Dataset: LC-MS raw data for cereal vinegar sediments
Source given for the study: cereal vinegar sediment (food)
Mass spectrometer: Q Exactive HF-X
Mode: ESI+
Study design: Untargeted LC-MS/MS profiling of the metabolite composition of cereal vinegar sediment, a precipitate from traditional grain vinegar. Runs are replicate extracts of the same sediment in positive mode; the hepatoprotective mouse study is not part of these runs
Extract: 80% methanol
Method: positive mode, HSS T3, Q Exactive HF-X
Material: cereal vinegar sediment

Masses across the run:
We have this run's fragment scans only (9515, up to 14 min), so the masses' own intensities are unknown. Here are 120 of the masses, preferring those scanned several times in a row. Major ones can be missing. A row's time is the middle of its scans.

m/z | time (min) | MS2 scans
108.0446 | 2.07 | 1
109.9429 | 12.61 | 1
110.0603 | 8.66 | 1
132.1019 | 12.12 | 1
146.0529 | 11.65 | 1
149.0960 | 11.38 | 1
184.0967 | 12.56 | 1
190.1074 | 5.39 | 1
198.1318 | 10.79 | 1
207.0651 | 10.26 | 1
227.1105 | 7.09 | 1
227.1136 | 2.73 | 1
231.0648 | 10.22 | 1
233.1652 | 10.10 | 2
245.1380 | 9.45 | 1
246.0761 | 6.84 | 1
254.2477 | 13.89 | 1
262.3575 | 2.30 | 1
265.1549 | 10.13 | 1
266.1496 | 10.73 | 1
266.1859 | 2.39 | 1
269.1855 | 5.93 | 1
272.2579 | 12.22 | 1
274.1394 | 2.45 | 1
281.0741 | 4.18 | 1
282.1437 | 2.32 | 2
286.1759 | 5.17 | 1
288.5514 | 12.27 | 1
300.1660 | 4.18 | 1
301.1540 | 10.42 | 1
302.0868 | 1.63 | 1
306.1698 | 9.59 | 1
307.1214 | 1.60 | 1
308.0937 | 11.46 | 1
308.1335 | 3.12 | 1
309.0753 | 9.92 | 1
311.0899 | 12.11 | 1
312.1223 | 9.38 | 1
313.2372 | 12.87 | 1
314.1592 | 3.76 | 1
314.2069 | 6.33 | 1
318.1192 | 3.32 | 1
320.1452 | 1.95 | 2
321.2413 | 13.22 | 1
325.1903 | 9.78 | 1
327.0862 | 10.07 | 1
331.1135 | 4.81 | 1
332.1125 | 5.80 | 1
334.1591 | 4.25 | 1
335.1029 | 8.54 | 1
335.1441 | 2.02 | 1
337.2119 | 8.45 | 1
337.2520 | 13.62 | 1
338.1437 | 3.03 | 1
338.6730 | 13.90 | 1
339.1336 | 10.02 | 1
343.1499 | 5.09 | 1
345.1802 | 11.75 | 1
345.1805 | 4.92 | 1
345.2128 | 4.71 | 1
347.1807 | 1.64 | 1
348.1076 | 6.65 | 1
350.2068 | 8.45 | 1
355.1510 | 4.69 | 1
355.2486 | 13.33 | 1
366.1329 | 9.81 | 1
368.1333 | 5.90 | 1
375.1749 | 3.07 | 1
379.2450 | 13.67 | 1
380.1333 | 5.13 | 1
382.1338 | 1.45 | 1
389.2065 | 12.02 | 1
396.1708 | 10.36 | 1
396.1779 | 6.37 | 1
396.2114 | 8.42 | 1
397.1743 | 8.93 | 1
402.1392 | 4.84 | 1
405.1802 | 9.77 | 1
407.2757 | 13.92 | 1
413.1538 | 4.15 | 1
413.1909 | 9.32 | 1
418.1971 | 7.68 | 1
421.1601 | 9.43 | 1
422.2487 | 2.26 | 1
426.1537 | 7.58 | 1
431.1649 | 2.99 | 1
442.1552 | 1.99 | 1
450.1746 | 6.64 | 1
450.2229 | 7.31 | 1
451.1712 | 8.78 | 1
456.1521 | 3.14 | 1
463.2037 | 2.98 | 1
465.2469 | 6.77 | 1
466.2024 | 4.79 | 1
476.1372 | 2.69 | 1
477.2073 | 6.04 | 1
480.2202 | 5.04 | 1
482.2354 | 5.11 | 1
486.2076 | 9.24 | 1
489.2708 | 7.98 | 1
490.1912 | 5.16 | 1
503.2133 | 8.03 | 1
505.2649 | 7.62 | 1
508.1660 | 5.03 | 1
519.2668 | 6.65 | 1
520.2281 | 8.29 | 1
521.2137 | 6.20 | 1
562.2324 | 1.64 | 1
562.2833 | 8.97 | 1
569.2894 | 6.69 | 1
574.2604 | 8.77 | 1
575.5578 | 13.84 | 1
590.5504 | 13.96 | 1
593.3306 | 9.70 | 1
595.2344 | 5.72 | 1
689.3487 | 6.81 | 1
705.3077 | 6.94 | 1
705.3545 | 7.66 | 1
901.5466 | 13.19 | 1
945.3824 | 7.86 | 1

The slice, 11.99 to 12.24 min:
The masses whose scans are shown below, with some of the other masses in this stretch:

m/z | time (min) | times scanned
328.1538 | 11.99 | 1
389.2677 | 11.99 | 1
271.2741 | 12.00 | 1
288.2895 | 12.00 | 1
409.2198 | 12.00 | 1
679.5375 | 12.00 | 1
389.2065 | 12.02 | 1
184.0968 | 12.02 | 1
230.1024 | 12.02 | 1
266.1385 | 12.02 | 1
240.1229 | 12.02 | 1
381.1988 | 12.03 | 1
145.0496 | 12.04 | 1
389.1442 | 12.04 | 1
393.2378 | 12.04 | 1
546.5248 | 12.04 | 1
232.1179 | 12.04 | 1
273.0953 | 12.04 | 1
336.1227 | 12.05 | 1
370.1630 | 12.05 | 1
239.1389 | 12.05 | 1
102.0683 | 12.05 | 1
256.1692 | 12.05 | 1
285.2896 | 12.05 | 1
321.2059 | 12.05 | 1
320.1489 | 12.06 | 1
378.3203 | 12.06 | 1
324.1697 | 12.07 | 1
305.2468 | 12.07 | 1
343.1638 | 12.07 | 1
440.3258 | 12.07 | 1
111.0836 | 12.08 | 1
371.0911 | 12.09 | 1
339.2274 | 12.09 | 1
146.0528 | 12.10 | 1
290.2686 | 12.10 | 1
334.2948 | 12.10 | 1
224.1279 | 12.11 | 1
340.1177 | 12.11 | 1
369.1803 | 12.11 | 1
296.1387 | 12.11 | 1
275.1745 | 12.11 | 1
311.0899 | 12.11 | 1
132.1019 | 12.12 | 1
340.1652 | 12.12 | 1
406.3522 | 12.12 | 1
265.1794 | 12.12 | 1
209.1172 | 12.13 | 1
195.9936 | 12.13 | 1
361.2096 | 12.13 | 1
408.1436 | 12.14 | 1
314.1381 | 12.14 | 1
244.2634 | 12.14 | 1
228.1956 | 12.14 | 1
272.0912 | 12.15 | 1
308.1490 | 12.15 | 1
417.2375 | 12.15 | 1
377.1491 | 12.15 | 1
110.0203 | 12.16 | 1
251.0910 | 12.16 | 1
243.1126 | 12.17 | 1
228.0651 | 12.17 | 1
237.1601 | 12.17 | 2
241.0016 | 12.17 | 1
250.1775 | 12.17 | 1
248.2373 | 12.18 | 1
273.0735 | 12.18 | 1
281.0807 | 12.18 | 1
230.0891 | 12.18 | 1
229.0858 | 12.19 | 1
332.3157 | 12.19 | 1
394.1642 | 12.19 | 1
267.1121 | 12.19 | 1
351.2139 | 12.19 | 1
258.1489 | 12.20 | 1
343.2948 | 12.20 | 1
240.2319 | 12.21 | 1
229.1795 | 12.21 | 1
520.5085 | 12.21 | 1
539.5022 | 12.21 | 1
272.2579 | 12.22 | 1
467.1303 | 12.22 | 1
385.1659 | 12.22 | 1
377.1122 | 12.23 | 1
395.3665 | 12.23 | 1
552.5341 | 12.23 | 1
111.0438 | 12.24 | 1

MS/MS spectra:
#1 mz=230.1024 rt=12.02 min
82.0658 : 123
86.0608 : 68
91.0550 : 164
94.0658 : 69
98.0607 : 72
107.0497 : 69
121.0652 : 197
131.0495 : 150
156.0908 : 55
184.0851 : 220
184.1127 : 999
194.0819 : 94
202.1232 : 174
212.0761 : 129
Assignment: Ion formula C10H16NO5+; adduct and structure open. This scan alone may not settle the call.

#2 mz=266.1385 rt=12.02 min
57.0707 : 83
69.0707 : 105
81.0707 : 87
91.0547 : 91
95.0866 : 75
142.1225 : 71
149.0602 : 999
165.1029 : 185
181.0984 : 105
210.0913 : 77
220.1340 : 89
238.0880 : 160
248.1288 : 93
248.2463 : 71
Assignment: Ion formula C14H20NO4+; adduct and structure open.
Peaks:
- 248.1288 = C14H18NO3+ loss of H2O
- 220.1340 = C13H18NO2+ loss of CH2O2
- 149.0602 = C9H9O2+ loss of C5H11NO2
- 142.1225 = C8H16NO+ loss of C6H4O3
- 95.0866 = C7H11+ loss of C7H9NO4
- 91.0547 = C7H7+ loss of C7H13NO4
- 81.0707 = C6H9+ loss of C8H11NO4
- 69.0707 = C5H9+ loss of C9H11NO4
- 57.0707 = C4H9+

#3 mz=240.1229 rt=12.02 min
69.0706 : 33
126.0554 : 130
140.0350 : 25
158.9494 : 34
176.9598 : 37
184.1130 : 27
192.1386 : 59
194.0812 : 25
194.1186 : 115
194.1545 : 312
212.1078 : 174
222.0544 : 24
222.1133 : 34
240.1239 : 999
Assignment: Best ion formula, uncertain: C12H18NO4+.

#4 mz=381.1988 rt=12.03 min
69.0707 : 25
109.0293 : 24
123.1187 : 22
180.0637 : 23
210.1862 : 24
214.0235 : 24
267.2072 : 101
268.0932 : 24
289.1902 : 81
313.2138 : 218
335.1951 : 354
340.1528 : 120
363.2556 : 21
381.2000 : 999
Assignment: C17H30N2NaO6+; most likely C17H30N2O6 as [M+Na]+. No structure assigned. Another ion of the same compound would help confirm this.
Peaks:
- 381.2000 = precursor
- 335.1951 = C16H28N2NaO4+ loss of CH2O2
- 313.2138 = C16H29N2O4+ loss of CHNaO2
- 289.1902 = C15H26N2NaO2+ loss of C2H4O4
- 267.2072 = C15H27N2O2+ loss of C2H3NaO4
- 210.1862 = C13H24NO+ loss of C4H6NNaO5
- 180.0637 = C7H11NNaO3+
- 109.0293 = C6H5O2+
- 69.0707 = C5H9+

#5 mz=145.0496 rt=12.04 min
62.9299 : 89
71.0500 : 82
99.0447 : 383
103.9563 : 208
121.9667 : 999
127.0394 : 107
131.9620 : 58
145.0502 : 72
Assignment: Ion formula C6H9O4+; adduct and structure open. Some main peaks are unassigned, so the spectrum may be mixed.

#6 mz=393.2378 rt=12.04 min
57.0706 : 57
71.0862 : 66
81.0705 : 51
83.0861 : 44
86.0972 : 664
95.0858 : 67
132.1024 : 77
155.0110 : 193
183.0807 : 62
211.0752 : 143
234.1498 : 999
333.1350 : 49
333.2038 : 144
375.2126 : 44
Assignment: By mass alone: 132.1024 C6H14NO2+, 95.0858 C7H11+, 86.0972 C5H12N+, 81.0705 C6H9+, 71.0862 C5H11+, 57.0706 C4H9+. Possible markers: 86.0972 (leucine or isoleucine immonium). Formula candidates: C21H33N2O5+ 0.34. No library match.

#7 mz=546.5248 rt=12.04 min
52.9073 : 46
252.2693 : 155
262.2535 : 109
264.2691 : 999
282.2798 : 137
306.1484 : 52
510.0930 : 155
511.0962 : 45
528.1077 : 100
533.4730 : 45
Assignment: ceramide; Cer 18:1;O2/18:1; C36H69NO3; [M+H-H2O]+.
Peaks:
- 282.2798 = C18H36NO+
- 264.2691 = C18H34N+
- 262.2535 = C18H32N+
- 252.2693 = C17H34N+

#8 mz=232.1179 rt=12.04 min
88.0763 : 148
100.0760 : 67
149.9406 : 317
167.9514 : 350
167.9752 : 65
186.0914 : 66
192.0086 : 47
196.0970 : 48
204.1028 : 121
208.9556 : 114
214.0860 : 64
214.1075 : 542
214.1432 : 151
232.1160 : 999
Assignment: Mass differences fit H2O to 214.1075, C5H8O4 to 100.0760. By mass alone: 100.0760 C5H10NO+, 88.0763 C4H10NO+. No confident formula. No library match.

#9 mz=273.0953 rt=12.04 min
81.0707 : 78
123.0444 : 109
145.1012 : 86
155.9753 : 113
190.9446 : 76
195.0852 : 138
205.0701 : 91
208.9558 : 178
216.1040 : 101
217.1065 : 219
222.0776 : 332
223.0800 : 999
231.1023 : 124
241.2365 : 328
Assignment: By mass alone: 123.0444 C7H7O2+, 81.0707 C6H9+. No confident formula. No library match.

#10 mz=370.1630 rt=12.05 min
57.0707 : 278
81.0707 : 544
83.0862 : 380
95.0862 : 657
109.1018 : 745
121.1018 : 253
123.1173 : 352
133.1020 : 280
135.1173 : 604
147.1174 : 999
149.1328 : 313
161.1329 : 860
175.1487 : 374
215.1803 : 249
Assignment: By mass alone: 161.1329 C12H17+, 149.1328 C11H17+, 147.1174 C11H15+, 135.1173 C10H15+, 133.1020 C10H13+, 123.1173 C9H15+, 121.1018 C9H13+, 109.1018 C8H13+, 95.0862 C7H11+, 83.0862 C6H11+, 81.0707 C6H9+, 57.0707 C4H9+. No confident formula. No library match.

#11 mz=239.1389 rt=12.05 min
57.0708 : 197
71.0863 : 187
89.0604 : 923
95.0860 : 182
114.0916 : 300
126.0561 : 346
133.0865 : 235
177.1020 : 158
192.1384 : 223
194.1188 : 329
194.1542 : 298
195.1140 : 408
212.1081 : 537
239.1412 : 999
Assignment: Best ion formula, uncertain: C12H19N2O3+.
Peaks:
- 239.1412 = precursor
- 195.1140 = C10H15N2O2+ loss of C2H4O
- 194.1188 = C11H16NO2+ loss of CH3NO
- 126.0561 = C6H8NO2+ loss of C6H11NO
- 114.0916 = C6H12NO+ loss of C6H7NO2
- 95.0860 = C7H11+ loss of C5H8N2O3
- 71.0863 = C5H11+ loss of C7H8N2O3
- 57.0708 = C4H9+ loss of C8H10N2O3
Chance of each structure for C12H18N2O3 [M+H]+:
- Nealbarbital, C=CCC1(CC(C)(C)C)C(=O)NC(=O)NC1=O 0.19
- Secobarbital, C=CCC1(C(C)CCC)C(O)=NC(=O)N=C1O 0.09
- C=CCC1(C(C)CC)C(=O)NC(=O)N(C)C1=O 0.06
- none of these 0.66

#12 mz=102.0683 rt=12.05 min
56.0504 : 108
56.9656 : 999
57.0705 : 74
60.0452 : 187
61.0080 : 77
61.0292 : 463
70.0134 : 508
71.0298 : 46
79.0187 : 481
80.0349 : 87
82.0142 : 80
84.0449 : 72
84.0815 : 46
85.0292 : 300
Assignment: By mass alone: 61.0292 C2H5O2+, 60.0452 C2H6NO+, 57.0705 C4H9+. No confident formula. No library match.

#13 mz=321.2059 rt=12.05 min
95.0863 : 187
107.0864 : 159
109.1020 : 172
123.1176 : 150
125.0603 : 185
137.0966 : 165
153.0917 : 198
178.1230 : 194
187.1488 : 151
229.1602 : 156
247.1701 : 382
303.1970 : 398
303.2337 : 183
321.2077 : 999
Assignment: Ion formula C19H29O4+; adduct and structure open.
Peaks:
- 321.2077 = precursor
- 303.1970 = C19H27O3+ loss of H2O
- 247.1701 = C16H23O2+ loss of C3H6O2
- 229.1602 = C16H21O+ loss of C3H8O3
- 187.1488 = C14H19+ loss of C5H10O4
- 153.0917 = C9H13O2+ loss of C10H16O2
- 137.0966 = C9H13O+ loss of C10H16O3
- 125.0603 = C7H9O2+ loss of C12H20O2
- 123.1176 = C9H15+ loss of C10H14O4
- 109.1020 = C8H13+
- 107.0864 = C8H11+
- 95.0863 = C7H11+

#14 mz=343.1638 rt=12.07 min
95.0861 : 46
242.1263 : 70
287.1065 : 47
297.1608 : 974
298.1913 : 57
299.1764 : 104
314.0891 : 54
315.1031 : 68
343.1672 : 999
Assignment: Mass differences fit CO2 to 299.1764, CH2O2 to 297.1608. Formula candidates: C19H23N2O4+ 0.56. If right, neutral C19H22N2O4, [M+H]+. Assuming C19H23N2O4+: peaks explained: 299.1764 C18H23N2O2+, 297.1608 C18H21N2O2+, 95.0861 C7H11+. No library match.

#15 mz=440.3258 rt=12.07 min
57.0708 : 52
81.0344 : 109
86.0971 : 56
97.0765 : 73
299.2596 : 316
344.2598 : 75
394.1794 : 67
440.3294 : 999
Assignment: By mass alone: 97.0765 C5H9N2+, 86.0971 C5H12N+, 81.0344 C5H5O+. Possible markers: 86.0971 (leucine or isoleucine immonium). No confident formula. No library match.

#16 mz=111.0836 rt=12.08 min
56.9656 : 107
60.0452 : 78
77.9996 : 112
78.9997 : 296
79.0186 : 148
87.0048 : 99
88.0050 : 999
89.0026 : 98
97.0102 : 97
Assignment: No confident formula. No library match.

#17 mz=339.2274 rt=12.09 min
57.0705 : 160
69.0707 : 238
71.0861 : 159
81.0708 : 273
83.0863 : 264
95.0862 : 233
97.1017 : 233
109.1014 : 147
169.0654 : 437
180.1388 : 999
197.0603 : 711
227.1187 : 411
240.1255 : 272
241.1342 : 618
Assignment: By mass alone: 109.1014 C8H13+, 97.1017 C7H13+, 95.0862 C7H11+, 83.0863 C6H11+, 81.0708 C6H9+, 71.0861 C5H11+, 69.0707 C5H9+, 57.0705 C4H9+. No confident formula. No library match.

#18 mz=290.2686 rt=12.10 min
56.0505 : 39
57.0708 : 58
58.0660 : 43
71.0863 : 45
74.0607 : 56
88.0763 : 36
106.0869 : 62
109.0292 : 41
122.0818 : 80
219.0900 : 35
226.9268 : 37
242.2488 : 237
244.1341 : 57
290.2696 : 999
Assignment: Ion formula C16H36NO3+; adduct and structure open.
Peaks:
- 290.2696 = precursor
- 242.2488 = C15H32NO+ loss of CH4O2
- 122.0818 = C4H12NO3+ loss of C12H24
- 106.0869 = C4H12NO2+ loss of C12H24O
- 88.0763 = C4H10NO+
- 74.0607 = C3H8NO+
- 71.0863 = C5H11+
- 58.0660 = C3H8N+
- 57.0708 = C4H9+
- 56.0505 = C3H6N+
Chance of each structure:
- 16-hydroxypalmitic acid, O=C(O)CCCCCCCCCCCCCCCO as [M+NH4]+ 0.14
- hydroxyhexadecanoate, CCCCCCCCCCCCCCC(O)C(=O)O as [M+NH4]+ 0.06
- N,N-bis(2-hydroxyethyl)dodecan-1-amine oxide, CCCCCCCCCCCC[N+]([O-])(CCO)CCO as [M+H]+ 0.04
- none of these 0.76

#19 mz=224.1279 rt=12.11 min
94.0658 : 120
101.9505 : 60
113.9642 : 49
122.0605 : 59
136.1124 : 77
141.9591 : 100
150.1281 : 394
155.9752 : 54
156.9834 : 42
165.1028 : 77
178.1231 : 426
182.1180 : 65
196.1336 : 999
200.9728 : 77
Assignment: Ion formula C12H18NO3+; adduct and structure open. Likely class: Carboxylic acids and derivatives.
Peaks:
- 196.1336 = C11H18NO2+ loss of CO
- 182.1180 = C10H16NO2+ loss of C2H2O
- 178.1231 = C11H16NO+ loss of CH2O2
- 150.1281 = C10H16N+ loss of C2H2O3
- 136.1124 = C9H14N+ loss of C3H4O3
- 122.0605 = C7H8NO+ loss of C5H10O2
- 94.0658 = C6H8N+ loss of C6H10O3

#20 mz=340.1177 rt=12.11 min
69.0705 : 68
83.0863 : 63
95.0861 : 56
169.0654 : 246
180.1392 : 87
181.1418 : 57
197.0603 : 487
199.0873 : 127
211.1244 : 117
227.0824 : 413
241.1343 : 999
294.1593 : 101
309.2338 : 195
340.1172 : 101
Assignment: By mass alone: 95.0861 C7H11+, 83.0863 C6H11+, 69.0705 C5H9+. No confident formula. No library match.

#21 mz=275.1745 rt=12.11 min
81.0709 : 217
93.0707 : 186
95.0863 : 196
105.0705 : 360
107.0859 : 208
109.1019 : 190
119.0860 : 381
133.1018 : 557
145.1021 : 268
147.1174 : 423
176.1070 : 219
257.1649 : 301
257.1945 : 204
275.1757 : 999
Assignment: Best ion formula, uncertain: C16H23N2O2+.
Peaks:
- 275.1757 = precursor
- 176.1070 = C11H14NO+ loss of C5H9NO
- 147.1174 = C11H15+ loss of C5H8N2O2
- 145.1021 = C11H13+ loss of C5H10N2O2
- 133.1018 = C10H13+ loss of C6H10N2O2
- 119.0860 = C9H11+ loss of C7H12N2O2
- 109.1019 = C8H13+ loss of C8H10N2O2
- 107.0859 = C8H11+ loss of C8H12N2O2
- 105.0705 = C8H9+ loss of C8H14N2O2
- 95.0863 = C7H11+ loss of C9H12N2O2
- 93.0707 = C7H9+ loss of C9H14N2O2
- 81.0709 = C6H9+ loss of C10H14N2O2

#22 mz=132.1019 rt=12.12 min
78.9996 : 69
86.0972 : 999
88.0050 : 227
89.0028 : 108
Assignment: C6H14NO2+; most likely C6H13NO2 as [M+H]+. No structure assigned. Likely class: Carboxylic acids and derivatives.
Peaks:
- 86.0972 = C5H12N+ loss of CH2O2
Chance of each structure for C6H13NO2 [M+H]+:
- Leucine, CC(C)CC(N)C(=O)O 0.07
- Isoleucine, CCC(C)C(N)C(=O)O 0.06
- Norleucine, CCCCC(N)C(=O)O 0.04
- none of these 0.83

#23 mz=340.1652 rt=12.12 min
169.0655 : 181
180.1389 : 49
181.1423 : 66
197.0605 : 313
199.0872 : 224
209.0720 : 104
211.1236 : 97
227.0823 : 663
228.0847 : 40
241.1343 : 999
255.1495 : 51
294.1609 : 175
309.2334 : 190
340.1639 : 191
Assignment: C19H22N3O3+; most likely C19H21N3O3 as [M+H]+. No structure assigned.
Peaks:
- 340.1639 = precursor
- 294.1609 = C18H20N3O+ loss of CH2O2
- 255.1495 = C16H19N2O+ loss of C3H3NO2
- 241.1343 = C15H17N2O+ loss of C4H5NO2
- 227.0823 = C13H11N2O2+ loss of C6H11NO
- 211.1236 = C14H15N2+ loss of C5H7NO3
- 209.0720 = C13H9N2O+ loss of C6H13NO2
- 199.0872 = C12H11N2O+ loss of C7H11NO2
- 197.0605 = C13H9O2+ loss of C6H13N3O
- 180.1389 = C11H18NO+ loss of C8H4N2O2
- 169.0655 = C12H9O+ loss of C7H13N3O2
Chance of each structure for C19H21N3O3 [M+H]+:
- CCC(C)C(NC(=O)c1cc2c([nH]c3ccccc32)c(C)n1)C(=O)O 0.07
- Cc1nc(C(=O)NC(CC(C)C)C(=O)O)cc2c1[nH]c1ccccc12 0.05
- none of these 0.88

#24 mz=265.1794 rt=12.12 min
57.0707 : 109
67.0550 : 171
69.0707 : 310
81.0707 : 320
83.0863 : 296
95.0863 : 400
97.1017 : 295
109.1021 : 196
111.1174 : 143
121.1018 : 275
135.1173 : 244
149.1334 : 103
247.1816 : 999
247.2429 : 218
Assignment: Best ion formula, uncertain: C16H25O3+.
Peaks:
- 149.1334 = C11H17+ loss of C5H8O3
- 135.1173 = C10H15+ loss of C6H10O3
- 121.1018 = C9H13+ loss of C7H12O3
- 111.1174 = C8H15+ loss of C8H10O3
- 109.1021 = C8H13+ loss of C8H12O3
- 97.1017 = C7H13+ loss of C9H12O3
- 95.0863 = C7H11+ loss of C9H14O3
- 83.0863 = C6H11+ loss of C10H14O3
- 81.0707 = C6H9+ loss of C10H16O3
- 69.0707 = C5H9+ loss of C11H16O3
- 67.0550 = C5H7+ loss of C11H18O3
- 57.0707 = C4H9+

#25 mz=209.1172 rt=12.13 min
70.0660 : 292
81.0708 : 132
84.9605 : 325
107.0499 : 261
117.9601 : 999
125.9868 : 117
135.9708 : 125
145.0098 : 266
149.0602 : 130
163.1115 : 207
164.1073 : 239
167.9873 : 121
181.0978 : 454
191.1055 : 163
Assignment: Mass differences fit CH2O2 to 163.1115. By mass alone: 107.0499 C7H7O+, 81.0708 C6H9+, 70.0660 C4H8N+. Possible markers: 70.0660 (proline immonium). No confident formula. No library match.

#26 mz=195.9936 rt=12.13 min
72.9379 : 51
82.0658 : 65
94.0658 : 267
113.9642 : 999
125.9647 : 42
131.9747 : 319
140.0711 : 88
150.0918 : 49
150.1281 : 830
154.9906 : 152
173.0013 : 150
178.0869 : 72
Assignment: No confident formula. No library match.

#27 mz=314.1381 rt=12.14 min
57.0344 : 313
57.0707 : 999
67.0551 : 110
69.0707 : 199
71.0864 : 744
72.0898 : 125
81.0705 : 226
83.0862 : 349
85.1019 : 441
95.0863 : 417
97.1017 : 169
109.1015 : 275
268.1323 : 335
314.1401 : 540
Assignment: Ion formula C18H20NO4+; adduct and structure open.
Peaks:
- 314.1401 = precursor
- 109.1015 = C8H13+
- 97.1017 = C7H13+
- 95.0863 = C7H11+
- 85.1019 = C6H13+
- 83.0862 = C6H11+
- 81.0705 = C6H9+
- 71.0864 = C5H11+
- 69.0707 = C5H9+
- 67.0551 = C5H7+
- 57.0707 = C4H9+
- 57.0344 = C3H5O+

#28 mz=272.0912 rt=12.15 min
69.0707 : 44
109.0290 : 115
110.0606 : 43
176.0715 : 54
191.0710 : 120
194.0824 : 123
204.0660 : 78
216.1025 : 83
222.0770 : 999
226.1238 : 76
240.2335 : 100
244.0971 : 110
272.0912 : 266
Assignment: Ion C15H14NO4+; neutral C15H13NO4, RDBE 10; structure open.
Peaks:
- 272.0912 = precursor
- 244.0971 = C14H14NO3+ loss of CO
- 222.0770 = C11H12NO4+ loss of C4H2
- 216.1025 = C13H14NO2+ loss of C2O2
- 204.0660 = C11H10NO3+ loss of C4H4O
- 191.0710 = C11H11O3+ loss of C4H3NO
- 176.0715 = C10H10NO2+ loss of C5H4O2
- 110.0606 = C6H8NO+ loss of C9H6O3
- 109.0290 = C6H5O2+ loss of C9H9NO2
- 69.0707 = C5H9+

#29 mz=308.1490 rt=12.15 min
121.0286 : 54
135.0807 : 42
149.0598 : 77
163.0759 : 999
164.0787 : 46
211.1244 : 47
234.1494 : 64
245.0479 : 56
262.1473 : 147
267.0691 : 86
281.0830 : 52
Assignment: Ion formula C16H22NO5+; adduct and structure open.
Peaks:
- 234.1494 = C14H20NO2+ loss of C2H2O3
- 163.0759 = C10H11O2+ loss of C6H11NO3
- 149.0598 = C9H9O2+ loss of C7H13NO3
- 135.0807 = C9H11O+ loss of C7H11NO4
- 121.0286 = C7H5O2+ loss of C9H17NO3

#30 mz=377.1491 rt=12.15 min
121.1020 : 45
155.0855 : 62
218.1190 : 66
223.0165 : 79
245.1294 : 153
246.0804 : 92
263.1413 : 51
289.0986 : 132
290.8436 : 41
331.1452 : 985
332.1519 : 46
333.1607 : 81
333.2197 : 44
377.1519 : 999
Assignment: Formula only (level 4): C22H20N2O4, [M+H]+.
Peaks:
- 377.1519 = precursor
- 333.1607 = C21H21N2O2+ loss of CO2
- 331.1452 = C21H19N2O2+ loss of CH2O2
- 289.0986 = C18H13N2O2+ loss of C4H8O2
- 245.1294 = C14H17N2O2+ loss of C8H4O2
- 218.1190 = C13H16NO2+ loss of C9H5NO2
- 155.0855 = C12H11+
- 121.1020 = C9H13+

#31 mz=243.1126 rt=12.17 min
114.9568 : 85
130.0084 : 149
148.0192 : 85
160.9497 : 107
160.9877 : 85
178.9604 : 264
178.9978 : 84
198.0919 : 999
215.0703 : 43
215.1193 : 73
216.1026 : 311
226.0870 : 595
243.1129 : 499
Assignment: Ion formula C14H15N2O2+; adduct and structure open.
Peaks:
- 243.1129 = precursor
- 226.0870 = C14H12NO2+ loss of NH3
- 216.1026 = C13H14NO2+ loss of HCN
- 215.1193 = C13H15N2O+ loss of CO
- 198.0919 = C13H12NO+ loss of CH3NO

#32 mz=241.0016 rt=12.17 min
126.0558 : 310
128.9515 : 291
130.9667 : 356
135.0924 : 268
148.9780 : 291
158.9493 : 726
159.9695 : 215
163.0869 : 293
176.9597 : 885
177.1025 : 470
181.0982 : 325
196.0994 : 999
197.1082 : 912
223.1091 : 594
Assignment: No confident formula. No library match.

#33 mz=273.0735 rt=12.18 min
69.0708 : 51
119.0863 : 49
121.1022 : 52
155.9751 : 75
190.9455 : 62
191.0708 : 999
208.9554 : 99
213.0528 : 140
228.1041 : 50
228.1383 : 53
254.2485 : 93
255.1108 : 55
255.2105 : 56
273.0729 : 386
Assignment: C13H14NaO5+; most likely C13H14O5 as [M+Na]+. No structure assigned.
Peaks:
- 273.0729 = precursor
- 213.0528 = C11H10NaO3+ loss of C2H4O2
- 191.0708 = C11H11O3+ loss of C2H3NaO2
- 121.1022 = C9H13+ loss of C4HNaO5
- 119.0863 = C9H11+ loss of C4H3NaO5
- 69.0708 = C5H9+

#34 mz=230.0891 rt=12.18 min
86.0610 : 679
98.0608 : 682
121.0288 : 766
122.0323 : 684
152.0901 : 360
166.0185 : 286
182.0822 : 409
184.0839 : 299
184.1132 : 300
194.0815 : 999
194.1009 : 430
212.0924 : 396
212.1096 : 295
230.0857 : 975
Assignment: Mass differences fit CH2O2 to 184.0839. By mass alone: 98.0608 C5H8NO+, 86.0610 C4H8NO+. No confident formula. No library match.

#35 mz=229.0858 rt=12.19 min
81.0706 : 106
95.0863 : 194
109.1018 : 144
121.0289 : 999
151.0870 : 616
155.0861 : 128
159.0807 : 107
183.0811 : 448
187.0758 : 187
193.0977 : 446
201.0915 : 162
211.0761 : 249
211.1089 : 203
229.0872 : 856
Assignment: Ion formula C14H13O3+; adduct and structure open.
Peaks:
- 229.0872 = precursor
- 211.0761 = C14H11O2+ loss of H2O
- 201.0915 = C13H13O2+ loss of CO
- 187.0758 = C12H11O2+ loss of C2H2O
- 183.0811 = C13H11O+ loss of CH2O2
- 159.0807 = C11H11O+ loss of C3H2O2
- 155.0861 = C12H11+ loss of C2H2O3
- 121.0289 = C7H5O2+ loss of C7H8O
- 81.0706 = C6H9+ loss of C8H4O3

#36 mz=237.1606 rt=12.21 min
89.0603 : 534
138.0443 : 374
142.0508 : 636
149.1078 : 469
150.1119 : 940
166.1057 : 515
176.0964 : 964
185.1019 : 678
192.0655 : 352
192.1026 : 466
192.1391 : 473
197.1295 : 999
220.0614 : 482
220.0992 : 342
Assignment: Mass differences fit CH3NO to 192.1391. By mass alone: 149.1078 C9H13N2+, 89.0603 C4H9O2+. Possible markers: 89.0603 (polyethylene glycol unit). No confident formula. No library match.

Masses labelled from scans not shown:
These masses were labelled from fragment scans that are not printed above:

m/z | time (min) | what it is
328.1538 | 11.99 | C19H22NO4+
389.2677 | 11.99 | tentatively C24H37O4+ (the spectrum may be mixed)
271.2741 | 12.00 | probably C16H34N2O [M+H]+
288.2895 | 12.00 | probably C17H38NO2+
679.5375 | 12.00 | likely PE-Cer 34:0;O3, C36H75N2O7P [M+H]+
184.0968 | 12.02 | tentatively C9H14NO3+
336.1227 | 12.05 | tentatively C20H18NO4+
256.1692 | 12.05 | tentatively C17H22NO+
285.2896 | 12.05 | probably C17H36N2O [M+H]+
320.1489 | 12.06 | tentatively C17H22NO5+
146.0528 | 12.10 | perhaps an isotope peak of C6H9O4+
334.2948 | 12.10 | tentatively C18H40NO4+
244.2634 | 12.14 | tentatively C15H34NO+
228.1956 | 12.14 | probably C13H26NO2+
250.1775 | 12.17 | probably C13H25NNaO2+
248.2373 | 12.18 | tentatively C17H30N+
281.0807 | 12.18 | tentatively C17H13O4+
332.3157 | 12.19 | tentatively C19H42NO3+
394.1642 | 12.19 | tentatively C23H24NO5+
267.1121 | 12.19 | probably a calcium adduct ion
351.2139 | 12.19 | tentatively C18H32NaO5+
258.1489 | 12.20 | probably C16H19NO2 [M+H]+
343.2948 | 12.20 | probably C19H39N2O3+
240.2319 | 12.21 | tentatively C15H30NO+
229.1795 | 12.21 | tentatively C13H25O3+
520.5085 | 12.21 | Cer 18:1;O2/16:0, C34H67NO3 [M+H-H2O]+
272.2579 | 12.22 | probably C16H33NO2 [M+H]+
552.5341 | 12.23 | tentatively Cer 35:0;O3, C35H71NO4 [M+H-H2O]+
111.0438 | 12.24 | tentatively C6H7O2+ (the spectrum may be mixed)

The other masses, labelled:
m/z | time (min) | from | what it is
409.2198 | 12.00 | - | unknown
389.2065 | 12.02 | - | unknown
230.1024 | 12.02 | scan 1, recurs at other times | probably C10H16NO5+ (perhaps background, or a peak's tail)
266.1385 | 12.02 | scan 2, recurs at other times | C14H20NO4+ (perhaps background, or a peak's tail)
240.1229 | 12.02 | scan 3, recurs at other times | tentatively C12H18NO4+ (perhaps background, or a peak's tail)
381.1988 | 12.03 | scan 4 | probably C17H30N2O6 [M+Na]+
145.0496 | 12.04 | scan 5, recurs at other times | probably C6H9O4+ (the spectrum may be mixed) (perhaps background, or a peak's tail)
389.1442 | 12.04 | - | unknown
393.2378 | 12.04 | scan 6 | unknown
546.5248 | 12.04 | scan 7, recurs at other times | Cer 18:1;O2/18:1, C36H69NO3 [M+H-H2O]+ (perhaps background, or a peak's tail)
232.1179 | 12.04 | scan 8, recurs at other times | unknown (perhaps background, or a peak's tail)
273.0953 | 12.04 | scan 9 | unknown
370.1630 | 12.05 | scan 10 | unknown
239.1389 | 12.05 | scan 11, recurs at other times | tentatively C12H19N2O3+ (perhaps background, or a peak's tail)
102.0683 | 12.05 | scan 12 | unknown
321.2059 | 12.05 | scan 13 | C19H29O4+
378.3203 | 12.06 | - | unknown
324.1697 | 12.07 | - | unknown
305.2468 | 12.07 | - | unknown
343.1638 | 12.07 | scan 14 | unknown
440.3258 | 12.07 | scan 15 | unknown
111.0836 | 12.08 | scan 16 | unknown
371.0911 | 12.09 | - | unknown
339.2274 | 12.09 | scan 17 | unknown
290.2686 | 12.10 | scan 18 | C16H36NO3+
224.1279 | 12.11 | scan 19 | C12H18NO3+
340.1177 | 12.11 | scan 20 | unknown
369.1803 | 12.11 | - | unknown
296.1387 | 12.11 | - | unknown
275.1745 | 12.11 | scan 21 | tentatively C16H23N2O2+
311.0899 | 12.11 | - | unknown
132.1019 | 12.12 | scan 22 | probably C6H13NO2 [M+H]+
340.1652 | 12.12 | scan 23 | probably C19H21N3O3 [M+H]+
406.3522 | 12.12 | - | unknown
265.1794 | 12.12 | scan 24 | tentatively C16H25O3+
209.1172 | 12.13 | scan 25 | unknown
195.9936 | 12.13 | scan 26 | unknown
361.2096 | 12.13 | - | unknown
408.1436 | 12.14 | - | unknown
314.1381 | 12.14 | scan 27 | C18H20NO4+
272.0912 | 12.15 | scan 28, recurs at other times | C15H14NO4+ (perhaps background, or a peak's tail)
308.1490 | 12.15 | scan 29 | C16H22NO5+
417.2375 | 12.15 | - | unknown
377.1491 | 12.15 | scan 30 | probably C22H20N2O4 [M+H]+
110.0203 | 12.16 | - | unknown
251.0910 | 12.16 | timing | probably [M+H]+ of the molecule that gives 273.0735 (C13H14O5)
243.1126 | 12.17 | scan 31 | C14H15N2O2+
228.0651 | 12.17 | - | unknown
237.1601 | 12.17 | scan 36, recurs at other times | unknown (perhaps background, or a peak's tail)
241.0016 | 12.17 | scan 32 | unknown
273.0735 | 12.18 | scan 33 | probably C13H14O5 [M+Na]+
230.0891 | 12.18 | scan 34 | unknown
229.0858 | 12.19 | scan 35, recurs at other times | C14H13O3+ (perhaps background, or a peak's tail)
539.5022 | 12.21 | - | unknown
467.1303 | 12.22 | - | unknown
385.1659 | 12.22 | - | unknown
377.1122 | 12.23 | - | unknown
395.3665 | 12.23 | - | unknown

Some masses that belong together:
- At 12.18 min, 2 masses probably come from one molecule, C13H14O5: 273.0735 [M+Na]+ and 251.0910 [M+H]+.